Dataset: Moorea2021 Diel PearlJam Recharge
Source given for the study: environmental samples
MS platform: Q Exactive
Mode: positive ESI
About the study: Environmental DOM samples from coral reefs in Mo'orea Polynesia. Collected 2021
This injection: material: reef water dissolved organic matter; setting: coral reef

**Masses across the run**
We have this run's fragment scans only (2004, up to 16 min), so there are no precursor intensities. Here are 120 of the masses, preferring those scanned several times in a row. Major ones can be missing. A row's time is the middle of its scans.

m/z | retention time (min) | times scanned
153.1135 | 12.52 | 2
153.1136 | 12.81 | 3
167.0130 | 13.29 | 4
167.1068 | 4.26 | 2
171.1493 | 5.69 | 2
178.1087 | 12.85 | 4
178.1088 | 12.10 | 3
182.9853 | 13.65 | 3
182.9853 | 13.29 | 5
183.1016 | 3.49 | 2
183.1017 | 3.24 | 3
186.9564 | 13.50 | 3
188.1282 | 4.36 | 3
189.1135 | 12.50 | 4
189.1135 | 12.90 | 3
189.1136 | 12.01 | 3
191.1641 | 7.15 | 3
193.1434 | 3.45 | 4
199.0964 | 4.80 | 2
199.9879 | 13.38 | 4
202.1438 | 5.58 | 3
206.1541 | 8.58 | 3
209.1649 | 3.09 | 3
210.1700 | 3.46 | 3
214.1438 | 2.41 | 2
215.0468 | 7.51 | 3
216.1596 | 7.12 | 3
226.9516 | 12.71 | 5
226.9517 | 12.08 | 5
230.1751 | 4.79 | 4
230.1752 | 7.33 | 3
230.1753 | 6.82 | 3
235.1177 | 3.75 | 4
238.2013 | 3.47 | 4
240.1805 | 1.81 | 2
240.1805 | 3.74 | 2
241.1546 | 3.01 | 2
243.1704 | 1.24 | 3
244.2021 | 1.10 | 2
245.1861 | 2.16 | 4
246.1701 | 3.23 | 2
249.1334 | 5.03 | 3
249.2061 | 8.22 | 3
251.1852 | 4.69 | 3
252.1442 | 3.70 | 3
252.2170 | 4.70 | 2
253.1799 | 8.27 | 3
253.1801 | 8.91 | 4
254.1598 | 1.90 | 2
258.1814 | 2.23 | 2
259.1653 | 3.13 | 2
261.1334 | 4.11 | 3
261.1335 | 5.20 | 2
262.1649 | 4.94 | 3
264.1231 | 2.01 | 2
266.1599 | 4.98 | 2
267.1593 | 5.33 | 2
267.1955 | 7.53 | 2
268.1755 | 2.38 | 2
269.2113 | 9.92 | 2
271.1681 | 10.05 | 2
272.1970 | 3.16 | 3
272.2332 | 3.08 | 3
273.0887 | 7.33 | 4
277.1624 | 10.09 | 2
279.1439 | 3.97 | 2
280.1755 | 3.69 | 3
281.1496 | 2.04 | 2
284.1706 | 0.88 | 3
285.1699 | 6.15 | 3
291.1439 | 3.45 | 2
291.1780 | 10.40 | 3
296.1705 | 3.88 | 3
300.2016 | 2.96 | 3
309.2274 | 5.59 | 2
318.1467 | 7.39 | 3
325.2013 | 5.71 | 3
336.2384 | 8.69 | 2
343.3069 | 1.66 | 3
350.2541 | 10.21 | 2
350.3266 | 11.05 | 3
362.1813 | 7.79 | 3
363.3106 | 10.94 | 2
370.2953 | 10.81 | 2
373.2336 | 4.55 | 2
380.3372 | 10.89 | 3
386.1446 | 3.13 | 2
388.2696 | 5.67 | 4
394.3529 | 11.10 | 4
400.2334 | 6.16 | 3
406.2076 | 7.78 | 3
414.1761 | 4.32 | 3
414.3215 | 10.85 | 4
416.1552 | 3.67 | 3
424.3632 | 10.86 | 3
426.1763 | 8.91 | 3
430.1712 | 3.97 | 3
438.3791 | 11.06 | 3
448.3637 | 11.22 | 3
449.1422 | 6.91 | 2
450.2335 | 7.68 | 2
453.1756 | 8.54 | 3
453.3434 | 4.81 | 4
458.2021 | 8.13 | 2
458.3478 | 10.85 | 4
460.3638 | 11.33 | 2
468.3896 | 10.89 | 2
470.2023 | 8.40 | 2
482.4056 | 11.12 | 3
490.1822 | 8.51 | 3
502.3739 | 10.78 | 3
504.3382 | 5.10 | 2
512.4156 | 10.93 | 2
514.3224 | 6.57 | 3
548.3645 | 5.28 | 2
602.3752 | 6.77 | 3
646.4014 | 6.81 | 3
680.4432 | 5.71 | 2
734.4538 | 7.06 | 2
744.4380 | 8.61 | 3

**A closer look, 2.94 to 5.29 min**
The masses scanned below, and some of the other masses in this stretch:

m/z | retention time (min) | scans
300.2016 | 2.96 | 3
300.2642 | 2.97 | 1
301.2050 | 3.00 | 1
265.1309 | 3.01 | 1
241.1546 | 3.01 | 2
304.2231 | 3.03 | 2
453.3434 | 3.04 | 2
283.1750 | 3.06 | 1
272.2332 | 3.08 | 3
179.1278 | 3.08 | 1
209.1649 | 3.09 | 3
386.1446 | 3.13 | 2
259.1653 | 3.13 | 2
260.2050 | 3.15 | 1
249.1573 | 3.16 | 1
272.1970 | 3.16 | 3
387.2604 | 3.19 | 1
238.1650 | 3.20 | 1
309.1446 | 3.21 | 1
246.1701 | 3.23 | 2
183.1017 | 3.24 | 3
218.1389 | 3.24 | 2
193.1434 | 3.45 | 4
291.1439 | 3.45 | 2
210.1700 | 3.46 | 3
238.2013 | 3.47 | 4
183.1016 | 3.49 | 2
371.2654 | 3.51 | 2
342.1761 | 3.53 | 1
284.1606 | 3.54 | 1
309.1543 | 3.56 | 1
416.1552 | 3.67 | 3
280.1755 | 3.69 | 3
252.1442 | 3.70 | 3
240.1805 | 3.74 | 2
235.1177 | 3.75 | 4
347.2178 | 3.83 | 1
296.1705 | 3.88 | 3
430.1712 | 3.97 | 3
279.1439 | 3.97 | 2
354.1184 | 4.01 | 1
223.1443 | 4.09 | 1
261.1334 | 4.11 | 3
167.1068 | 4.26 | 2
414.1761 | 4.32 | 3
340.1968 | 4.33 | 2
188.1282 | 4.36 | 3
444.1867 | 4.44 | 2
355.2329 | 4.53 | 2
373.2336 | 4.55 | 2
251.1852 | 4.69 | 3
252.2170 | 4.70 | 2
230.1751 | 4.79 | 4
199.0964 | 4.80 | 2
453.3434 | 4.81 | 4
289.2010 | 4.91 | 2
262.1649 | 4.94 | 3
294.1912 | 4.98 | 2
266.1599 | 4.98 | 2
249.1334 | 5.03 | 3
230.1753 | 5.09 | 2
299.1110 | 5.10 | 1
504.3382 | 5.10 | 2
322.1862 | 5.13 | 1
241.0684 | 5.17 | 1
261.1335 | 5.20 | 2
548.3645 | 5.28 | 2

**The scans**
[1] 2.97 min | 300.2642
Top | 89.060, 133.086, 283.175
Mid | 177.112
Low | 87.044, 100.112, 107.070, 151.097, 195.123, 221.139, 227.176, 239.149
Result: By mass alone: 89.060 C4H9O2+. Commonly read as 89.060 (polyethylene glycol unit), though other structures fit.

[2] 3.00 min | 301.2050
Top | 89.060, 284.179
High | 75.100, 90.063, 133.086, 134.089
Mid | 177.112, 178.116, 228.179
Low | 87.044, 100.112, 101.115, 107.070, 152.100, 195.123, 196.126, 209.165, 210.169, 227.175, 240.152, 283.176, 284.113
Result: Mass differences fit NH3 to 284.179. By mass alone: 89.060 C4H9O2+. Commonly read as 89.060 (polyethylene glycol unit), though other structures fit.

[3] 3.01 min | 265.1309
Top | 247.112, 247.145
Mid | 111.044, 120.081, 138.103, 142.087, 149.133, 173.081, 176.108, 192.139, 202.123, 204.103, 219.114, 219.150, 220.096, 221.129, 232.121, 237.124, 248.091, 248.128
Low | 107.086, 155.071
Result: By mass alone: 149.133 C11H17+, 142.087 C7H12NO2+, 138.103 C7H12N3+, 120.081 C8H10N+.

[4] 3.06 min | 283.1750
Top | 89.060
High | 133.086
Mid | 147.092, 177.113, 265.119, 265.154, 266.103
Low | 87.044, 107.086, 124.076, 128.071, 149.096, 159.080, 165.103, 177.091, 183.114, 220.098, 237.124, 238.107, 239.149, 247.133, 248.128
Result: [M+H]+ of C12H26O7; best candidate, uncertain: Hexaethylene glycol, OCCOCCOCCOCCOCCOCCO. This scan alone may not settle the call. Confidence 0.53.
Peak assignments:
177.113 C8H17O4+
133.086 C6H13O3+
89.060 C4H9O2+
Possible structures for C12H26O7 [M+H]+ (probability):
Hexaethylene glycol, OCCOCCOCCOCCOCCOCCO 53%
none of these 47%

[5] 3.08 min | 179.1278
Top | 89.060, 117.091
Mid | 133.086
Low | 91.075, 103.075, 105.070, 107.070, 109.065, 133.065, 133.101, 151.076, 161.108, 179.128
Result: [M+H]+ of C8H18O4; best candidate, uncertain: 2-[2-(2-Ethoxyethoxy)ethoxy]ethanol, CCOCCOCCOCCO. Confidence 0.60.
Peak assignments:
179.128 C8H19O4+ (precursor)
133.086 C6H13O3+ loss of C2H6O
117.091 C6H13O2+ loss of C2H6O2
89.060 C4H9O2+ loss of C4H10O2
Possible structures for C8H18O4 [M+H]+ (probability):
2-[2-(2-Ethoxyethoxy)ethoxy]ethanol, CCOCCOCCOCCO 60%
2-(2-(2-ethoxyethoxy)ethoxy)ethanol, COCCOCCOCCOC 10%
none of these 30%

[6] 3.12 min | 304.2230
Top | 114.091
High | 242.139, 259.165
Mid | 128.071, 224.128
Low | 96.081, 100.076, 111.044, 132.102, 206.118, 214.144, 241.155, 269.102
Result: Best ion formula, uncertain: C14H30N3O4+. Confidence 0.54.
Peak assignments:
259.165 C12H23N2O4+ loss of C2H7N
214.144 C11H20NO3+ loss of C3H10N2O
128.071 C6H10NO2+
114.091 C6H12NO+

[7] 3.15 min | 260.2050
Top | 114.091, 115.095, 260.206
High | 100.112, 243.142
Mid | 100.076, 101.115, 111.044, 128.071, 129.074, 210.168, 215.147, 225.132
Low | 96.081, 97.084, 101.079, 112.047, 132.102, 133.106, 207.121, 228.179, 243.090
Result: Composition C13H27N2O3+; not identified further. The selected precursor is its M+1 isotope peak.

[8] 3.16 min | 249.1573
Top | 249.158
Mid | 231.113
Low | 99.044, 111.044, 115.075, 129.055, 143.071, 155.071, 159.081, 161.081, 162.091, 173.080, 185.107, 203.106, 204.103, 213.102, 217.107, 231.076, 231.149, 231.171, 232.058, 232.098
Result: Composition C12H22N2NaO2+; not identified further. Another ion of the same compound would help confirm this.

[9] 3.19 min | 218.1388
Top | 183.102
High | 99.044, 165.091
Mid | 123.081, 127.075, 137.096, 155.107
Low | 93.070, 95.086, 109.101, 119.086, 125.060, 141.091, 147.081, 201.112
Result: Composition C10H20NO4+; not identified further. Confidence 1.00.
Peak assignments:
183.102 C10H15O3+ loss of H2O + NH3
165.091 C10H13O2+ loss of 2 H2O + NH3
155.107 C9H15O2+ loss of CH5NO2
141.091 C8H13O2+ loss of C2H7NO2
137.096 C9H13O+
127.075 C7H11O2+ loss of C3H9NO2
123.081 C8H11O+
99.044 C5H7O2+

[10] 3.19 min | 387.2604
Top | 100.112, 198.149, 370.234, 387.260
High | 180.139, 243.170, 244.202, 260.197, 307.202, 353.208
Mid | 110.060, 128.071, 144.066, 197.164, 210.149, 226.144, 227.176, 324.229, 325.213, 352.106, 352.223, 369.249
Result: Likely formula C18H34N4O5 ([M+H]+, ion C18H35N4O5+). Confidence 0.88.
Peak assignments:
387.260 C18H35N4O5+ (precursor)
370.234 C18H32N3O5+ loss of NH3
369.249 C18H33N4O4+ loss of H2O
352.223 C18H30N3O4+ loss of H2O + NH3
325.213 C17H29N2O4+ loss of CH6N2O
324.229 C17H30N3O3+ loss of CH5NO2
307.202 C17H27N2O3+
260.197 C12H26N3O3+
244.202 C12H26N3O2+
243.170 C12H23N2O3+
227.176 C12H23N2O2+
226.144 C12H20NO3+
210.149 C12H20NO2+
198.149 C11H20NO2+
197.164 C11H21N2O+
180.139 C11H18NO+
144.066 C6H10NO3+
128.071 C6H10NO2+
110.060 C6H8NO+
100.112 C6H14N+

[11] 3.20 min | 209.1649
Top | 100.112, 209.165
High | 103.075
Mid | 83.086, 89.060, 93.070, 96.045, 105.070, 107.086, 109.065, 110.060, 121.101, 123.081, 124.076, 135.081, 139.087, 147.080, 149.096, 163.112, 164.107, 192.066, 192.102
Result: Composition C12H21N2O+; not identified further. Confidence 0.91.
Peak assignments:
209.165 C12H21N2O+ (precursor)
164.107 C10H14NO+ loss of C2H7N
163.112 C11H15O+ loss of CH6N2
149.096 C10H13O+ loss of C2H8N2
139.087 C7H11N2O+ loss of C5H10
135.081 C9H11O+ loss of C3H10N2
124.076 C7H10NO+ loss of C5H11N
123.081 C8H11O+ loss of C4H10N2
121.101 C9H13+ loss of C3H8N2O
110.060 C6H8NO+ loss of C6H13N
109.065 C7H9O+
107.086 C8H11+
105.070 C8H9+
100.112 C6H14N+
96.045 C5H6NO+
93.070 C7H9+
83.086 C6H11+

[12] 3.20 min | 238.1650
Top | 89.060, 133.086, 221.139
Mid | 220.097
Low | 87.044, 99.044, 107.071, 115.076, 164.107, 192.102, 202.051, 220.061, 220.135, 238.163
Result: Composition C10H24NO5+; not identified further. Confidence 1.00.
Peak assignments:
238.163 C10H24NO5+ (precursor)
221.139 C10H21O5+ loss of NH3
133.086 C6H13O3+
89.060 C4H9O2+

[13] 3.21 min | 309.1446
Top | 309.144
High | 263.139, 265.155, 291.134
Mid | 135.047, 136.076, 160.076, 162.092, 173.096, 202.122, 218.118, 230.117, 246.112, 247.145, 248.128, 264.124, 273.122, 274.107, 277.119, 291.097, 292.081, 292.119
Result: Composition C15H21N2O5+; not identified further. Confidence 1.00.
Peak assignments:
309.144 C15H21N2O5+ (precursor)
292.119 C15H18NO5+ loss of NH3
291.134 C15H19N2O4+ loss of H2O
277.119 C14H17N2O4+ loss of CH4O
265.155 C14H21N2O3+ loss of CO2
264.124 C14H18NO4+ loss of CH3NO
263.139 C14H19N2O3+ loss of CH2O2
248.128 C14H18NO3+ loss of CH3NO2
247.145 C14H19N2O2+ loss of CH2O3
246.112 C14H16NO3+ loss of CH5NO2
230.117 C14H16NO2+ loss of CH5NO3
218.118 C13H16NO2+ loss of C2H5NO3
202.122 C13H16NO+
173.096 C12H13O+
162.092 C10H12NO+
160.076 C10H10NO+
136.076 C8H10NO+

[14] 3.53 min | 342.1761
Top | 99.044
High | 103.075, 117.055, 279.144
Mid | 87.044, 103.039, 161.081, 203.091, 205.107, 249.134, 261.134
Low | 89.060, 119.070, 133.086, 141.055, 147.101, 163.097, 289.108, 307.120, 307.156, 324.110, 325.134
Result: Likely formula C13H24O9 ([M+NH4]+, ion C13H28NO9+). Confidence 0.82.
Peak assignments:
279.144 C12H23O7+ loss of CH5NO2
261.134 C12H21O6+
249.134 C11H21O6+ loss of C2H7NO3
205.107 C9H17O5+
161.081 C7H13O4+
117.055 C5H9O3+
103.075 C5H11O2+
103.039 C4H7O3+
99.044 C5H7O2+
89.060 C4H9O2+
87.044 C4H7O2+

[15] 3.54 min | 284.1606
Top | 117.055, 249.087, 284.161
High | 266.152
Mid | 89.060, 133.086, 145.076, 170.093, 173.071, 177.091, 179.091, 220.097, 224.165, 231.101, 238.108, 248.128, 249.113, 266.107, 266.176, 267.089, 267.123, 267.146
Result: Best ion formula, uncertain: C13H22N3O4+. This spectrum alone may not be enough to confirm it.

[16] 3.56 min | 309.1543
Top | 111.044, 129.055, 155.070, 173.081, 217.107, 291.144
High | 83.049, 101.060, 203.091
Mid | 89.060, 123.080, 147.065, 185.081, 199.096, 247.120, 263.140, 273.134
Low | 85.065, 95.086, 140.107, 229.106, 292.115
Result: Tentatively O=C(CCCCC(=O)OCC(O)CO)OCCOCCO or a related isomer (C13H24O8, [M+H]+). Confidence 0.51.
Peak assignments:
291.144 C13H23O7+ loss of H2O
273.134 C13H21O6+ loss of 2 H2O
217.107 C10H17O5+ loss of C3H8O3
203.091 C9H15O5+
199.096 C10H15O4+
173.081 C8H13O4+
155.070 C8H11O3+
147.065 C6H11O4+
129.055 C6H9O3+
123.080 C8H11O+
111.044 C6H7O2+
101.060 C5H9O2+
89.060 C4H9O2+
85.065 C5H9O+
83.049 C5H7O+
Possible structures for C13H24O8 [M+H]+ (probability):
O=C(CCCCC(=O)OCC(O)CO)OCCOCCO 27%
none of these 73%

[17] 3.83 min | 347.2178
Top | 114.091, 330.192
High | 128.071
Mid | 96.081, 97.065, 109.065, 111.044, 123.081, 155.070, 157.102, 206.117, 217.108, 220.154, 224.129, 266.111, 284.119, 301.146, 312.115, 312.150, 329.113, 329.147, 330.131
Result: Best ion formula, uncertain: C16H31N2O6+. Confidence 0.86.
Peak assignments:
330.192 C16H28NO6+ loss of NH3
220.154 C10H22NO4+
217.108 C10H17O5+
157.102 C12H13+
155.070 C8H11O3+
128.071 C6H10NO2+
123.081 C8H11O+
114.091 C6H12NO+
111.044 C6H7O2+
109.065 C7H9O+
97.065 C6H9O+
96.081 C6H10N+

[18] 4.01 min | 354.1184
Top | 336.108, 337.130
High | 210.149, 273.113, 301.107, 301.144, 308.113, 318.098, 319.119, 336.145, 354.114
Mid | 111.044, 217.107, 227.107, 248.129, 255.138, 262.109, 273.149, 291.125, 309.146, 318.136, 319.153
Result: Best ion formula, uncertain: C16H20NO8+.

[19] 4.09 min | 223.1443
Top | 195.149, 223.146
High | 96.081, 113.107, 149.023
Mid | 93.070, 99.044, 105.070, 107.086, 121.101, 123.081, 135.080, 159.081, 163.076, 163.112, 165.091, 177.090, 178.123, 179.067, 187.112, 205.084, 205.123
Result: Mass differences fit CO to 195.149, CH3NO to 178.123. By mass alone: 163.112 C11H15O+, 123.081 C8H11O+, 121.101 C9H13+, 113.107 C6H13N2+, 107.086 C8H11+, 105.070 C8H9+, 99.044 C5H7O2+, 96.081 C6H10N+, 93.070 C7H9+.

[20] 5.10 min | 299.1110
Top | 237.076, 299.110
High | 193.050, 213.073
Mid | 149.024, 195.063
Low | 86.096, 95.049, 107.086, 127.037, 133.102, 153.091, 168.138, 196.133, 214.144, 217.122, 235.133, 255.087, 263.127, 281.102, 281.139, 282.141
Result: Likely formula C12H20O7 ([M+Na]+, ion C12H20NaO7+). Confidence 0.99.
Peak assignments:
299.110 C12H20NaO7+ (precursor)
213.073 C8H14NaO5+ loss of C4H6O2
195.063 C8H12NaO4+
193.050 C10H9O4+
149.024 C8H5O3+
127.037 C4H8NaO3+
Possible structures for C12H20O7 [M+Na]+ (probability):
3R-[3R-(3R-Hydroxybutyryloxy)-butyryloxy)buteric acid, CC(O)CC(=O)OC(C)CC(=O)OC(C)CC(=O)O 15%
none of these 85%

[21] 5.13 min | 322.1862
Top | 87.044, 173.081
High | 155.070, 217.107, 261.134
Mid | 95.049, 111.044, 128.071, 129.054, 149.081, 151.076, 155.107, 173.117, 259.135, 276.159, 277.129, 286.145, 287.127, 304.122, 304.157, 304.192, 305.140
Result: Likely formula C14H24O7 ([M+NH4]+, ion C14H28NO7+). Confidence 0.82.
Peak assignments:
277.129 C12H21O7+ loss of C2H7N
261.134 C12H21O6+ loss of C2H7NO
217.107 C10H17O5+
173.117 C9H17O3+
173.081 C8H13O4+
155.107 C9H15O2+
155.070 C8H11O3+
151.076 C9H11O2+
149.081 C6H13O4+
129.054 C6H9O3+
111.044 C6H7O2+
95.049 C6H7O+
87.044 C4H7O2+

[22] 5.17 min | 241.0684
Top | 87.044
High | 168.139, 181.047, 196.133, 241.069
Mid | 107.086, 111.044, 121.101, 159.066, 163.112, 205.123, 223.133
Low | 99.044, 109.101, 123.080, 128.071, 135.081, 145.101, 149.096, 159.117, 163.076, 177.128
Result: Likely formula C9H14O6 ([M+Na]+, ion C9H14NaO6+). This scan alone may not settle the call. Confidence 0.85.
Peak assignments:
241.069 C9H14NaO6+ (precursor)
181.047 C7H10NaO4+ loss of C2H4O2
159.066 C7H11O4+ loss of C2H3NaO2
123.080 C8H11O+
111.044 C6H7O2+
99.044 C5H7O2+
87.044 C4H7O2+
Possible structures for C9H14O6 [M+Na]+ (probability):
triacetin, CC(=O)OCC(COC(C)=O)OC(C)=O 29%
none of these 71%

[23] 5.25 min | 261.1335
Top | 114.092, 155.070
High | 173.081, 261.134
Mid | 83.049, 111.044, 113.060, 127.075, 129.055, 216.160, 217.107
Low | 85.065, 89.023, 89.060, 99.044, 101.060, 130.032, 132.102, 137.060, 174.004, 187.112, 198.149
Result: Probably not a sample metabolite as such: magnesium adduct ion, MgC12H19N3O2+. Confidence 0.65.

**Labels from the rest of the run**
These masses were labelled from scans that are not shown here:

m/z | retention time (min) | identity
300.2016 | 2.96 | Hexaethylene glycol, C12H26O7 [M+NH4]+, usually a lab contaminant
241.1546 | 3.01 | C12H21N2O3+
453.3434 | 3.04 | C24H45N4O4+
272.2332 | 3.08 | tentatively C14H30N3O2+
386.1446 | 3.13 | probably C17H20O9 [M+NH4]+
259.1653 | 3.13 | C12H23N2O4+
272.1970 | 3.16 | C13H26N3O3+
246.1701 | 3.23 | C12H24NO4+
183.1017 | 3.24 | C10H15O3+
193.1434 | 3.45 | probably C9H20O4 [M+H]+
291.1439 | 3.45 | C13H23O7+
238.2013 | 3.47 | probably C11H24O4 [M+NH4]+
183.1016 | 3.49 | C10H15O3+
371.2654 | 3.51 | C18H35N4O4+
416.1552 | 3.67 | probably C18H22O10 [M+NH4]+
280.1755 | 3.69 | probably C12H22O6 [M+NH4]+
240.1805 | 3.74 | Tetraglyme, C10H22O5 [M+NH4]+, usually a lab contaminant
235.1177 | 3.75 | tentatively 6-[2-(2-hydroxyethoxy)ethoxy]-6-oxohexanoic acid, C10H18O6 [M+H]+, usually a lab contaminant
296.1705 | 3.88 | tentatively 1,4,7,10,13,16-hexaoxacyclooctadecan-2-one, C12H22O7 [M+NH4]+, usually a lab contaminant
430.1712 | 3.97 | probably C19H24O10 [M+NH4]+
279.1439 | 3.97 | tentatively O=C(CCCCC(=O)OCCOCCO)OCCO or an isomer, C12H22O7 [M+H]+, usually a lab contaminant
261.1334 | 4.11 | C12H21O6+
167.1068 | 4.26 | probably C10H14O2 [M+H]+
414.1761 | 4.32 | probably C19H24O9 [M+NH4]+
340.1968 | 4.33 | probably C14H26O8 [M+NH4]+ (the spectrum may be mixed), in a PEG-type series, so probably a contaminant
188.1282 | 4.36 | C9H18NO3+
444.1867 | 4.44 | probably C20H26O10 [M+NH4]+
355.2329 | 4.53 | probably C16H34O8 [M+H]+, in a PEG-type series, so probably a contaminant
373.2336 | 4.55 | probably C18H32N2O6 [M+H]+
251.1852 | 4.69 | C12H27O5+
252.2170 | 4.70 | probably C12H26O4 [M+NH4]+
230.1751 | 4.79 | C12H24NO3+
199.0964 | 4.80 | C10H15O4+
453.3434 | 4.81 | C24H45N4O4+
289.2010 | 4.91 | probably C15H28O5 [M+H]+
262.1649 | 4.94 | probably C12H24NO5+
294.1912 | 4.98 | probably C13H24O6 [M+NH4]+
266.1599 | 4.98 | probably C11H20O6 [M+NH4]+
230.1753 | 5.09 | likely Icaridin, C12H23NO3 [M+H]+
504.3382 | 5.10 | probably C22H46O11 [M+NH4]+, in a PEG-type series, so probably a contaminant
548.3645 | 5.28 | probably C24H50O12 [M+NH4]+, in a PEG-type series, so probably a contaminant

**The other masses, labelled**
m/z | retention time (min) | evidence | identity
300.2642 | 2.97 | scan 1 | not assigned
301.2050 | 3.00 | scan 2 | not assigned
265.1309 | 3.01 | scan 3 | not assigned
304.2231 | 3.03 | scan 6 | tentatively C14H30N3O4+
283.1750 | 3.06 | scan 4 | tentatively Hexaethylene glycol, C12H26O7 [M+H]+, usually a lab contaminant
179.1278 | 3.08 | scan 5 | tentatively 2-[2-(2-Ethoxyethoxy)ethoxy]ethanol, C8H18O4 [M+H]+, usually a lab contaminant
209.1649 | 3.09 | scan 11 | C12H21N2O+
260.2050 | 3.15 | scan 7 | perhaps an isotope peak of C13H27N2O3+
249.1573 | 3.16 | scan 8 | probably C12H22N2NaO2+
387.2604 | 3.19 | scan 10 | probably C18H34N4O5 [M+H]+
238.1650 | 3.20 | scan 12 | C10H24NO5+
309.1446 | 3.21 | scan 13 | C15H21N2O5+
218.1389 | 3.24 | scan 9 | C10H20NO4+
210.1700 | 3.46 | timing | probably [M+NH4]+ of the molecule that gives 193.1434 (C9H20O4)
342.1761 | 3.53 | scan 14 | probably C13H24O9 [M+NH4]+
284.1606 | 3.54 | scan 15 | tentatively C13H22N3O4+
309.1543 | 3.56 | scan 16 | tentatively O=C(CCCCC(=O)OCC(O)CO)OCCOCCO or an isomer, C13H24O8 [M+H]+, usually a lab contaminant
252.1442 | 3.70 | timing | probably [M+NH4]+ of the molecule that gives 235.1177 (C10H18O6), usually a lab contaminant
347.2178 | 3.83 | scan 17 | tentatively C16H31N2O6+
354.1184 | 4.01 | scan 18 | tentatively C16H20NO8+
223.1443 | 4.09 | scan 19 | not assigned
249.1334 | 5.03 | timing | probably [M+H]+ of the molecule that gives 266.1599 (C11H20O6)
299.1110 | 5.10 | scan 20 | probably C12H20O7 [M+Na]+
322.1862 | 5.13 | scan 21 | probably C14H24O7 [M+NH4]+
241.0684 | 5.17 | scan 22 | probably C9H14O6 [M+Na]+
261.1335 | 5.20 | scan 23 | probably a magnesium adduct ion

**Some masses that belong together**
- At 3.45 min, 2 masses probably come from one molecule, C9H20O4: 193.1434 [M+H]+ and 210.1700 [M+NH4]+.
- At 3.75 min, 2 masses probably come from one molecule, tentatively 6-[2-(2-hydroxyethoxy)ethoxy]-6-oxohexanoic acid (C10H18O6), usually a lab contaminant: 235.1177 [M+H]+ and 252.1442 [M+NH4]+.
- At 4.98 min, 2 masses probably come from one molecule, C11H20O6: 266.1599 [M+NH4]+ and 249.1334 [M+H]+.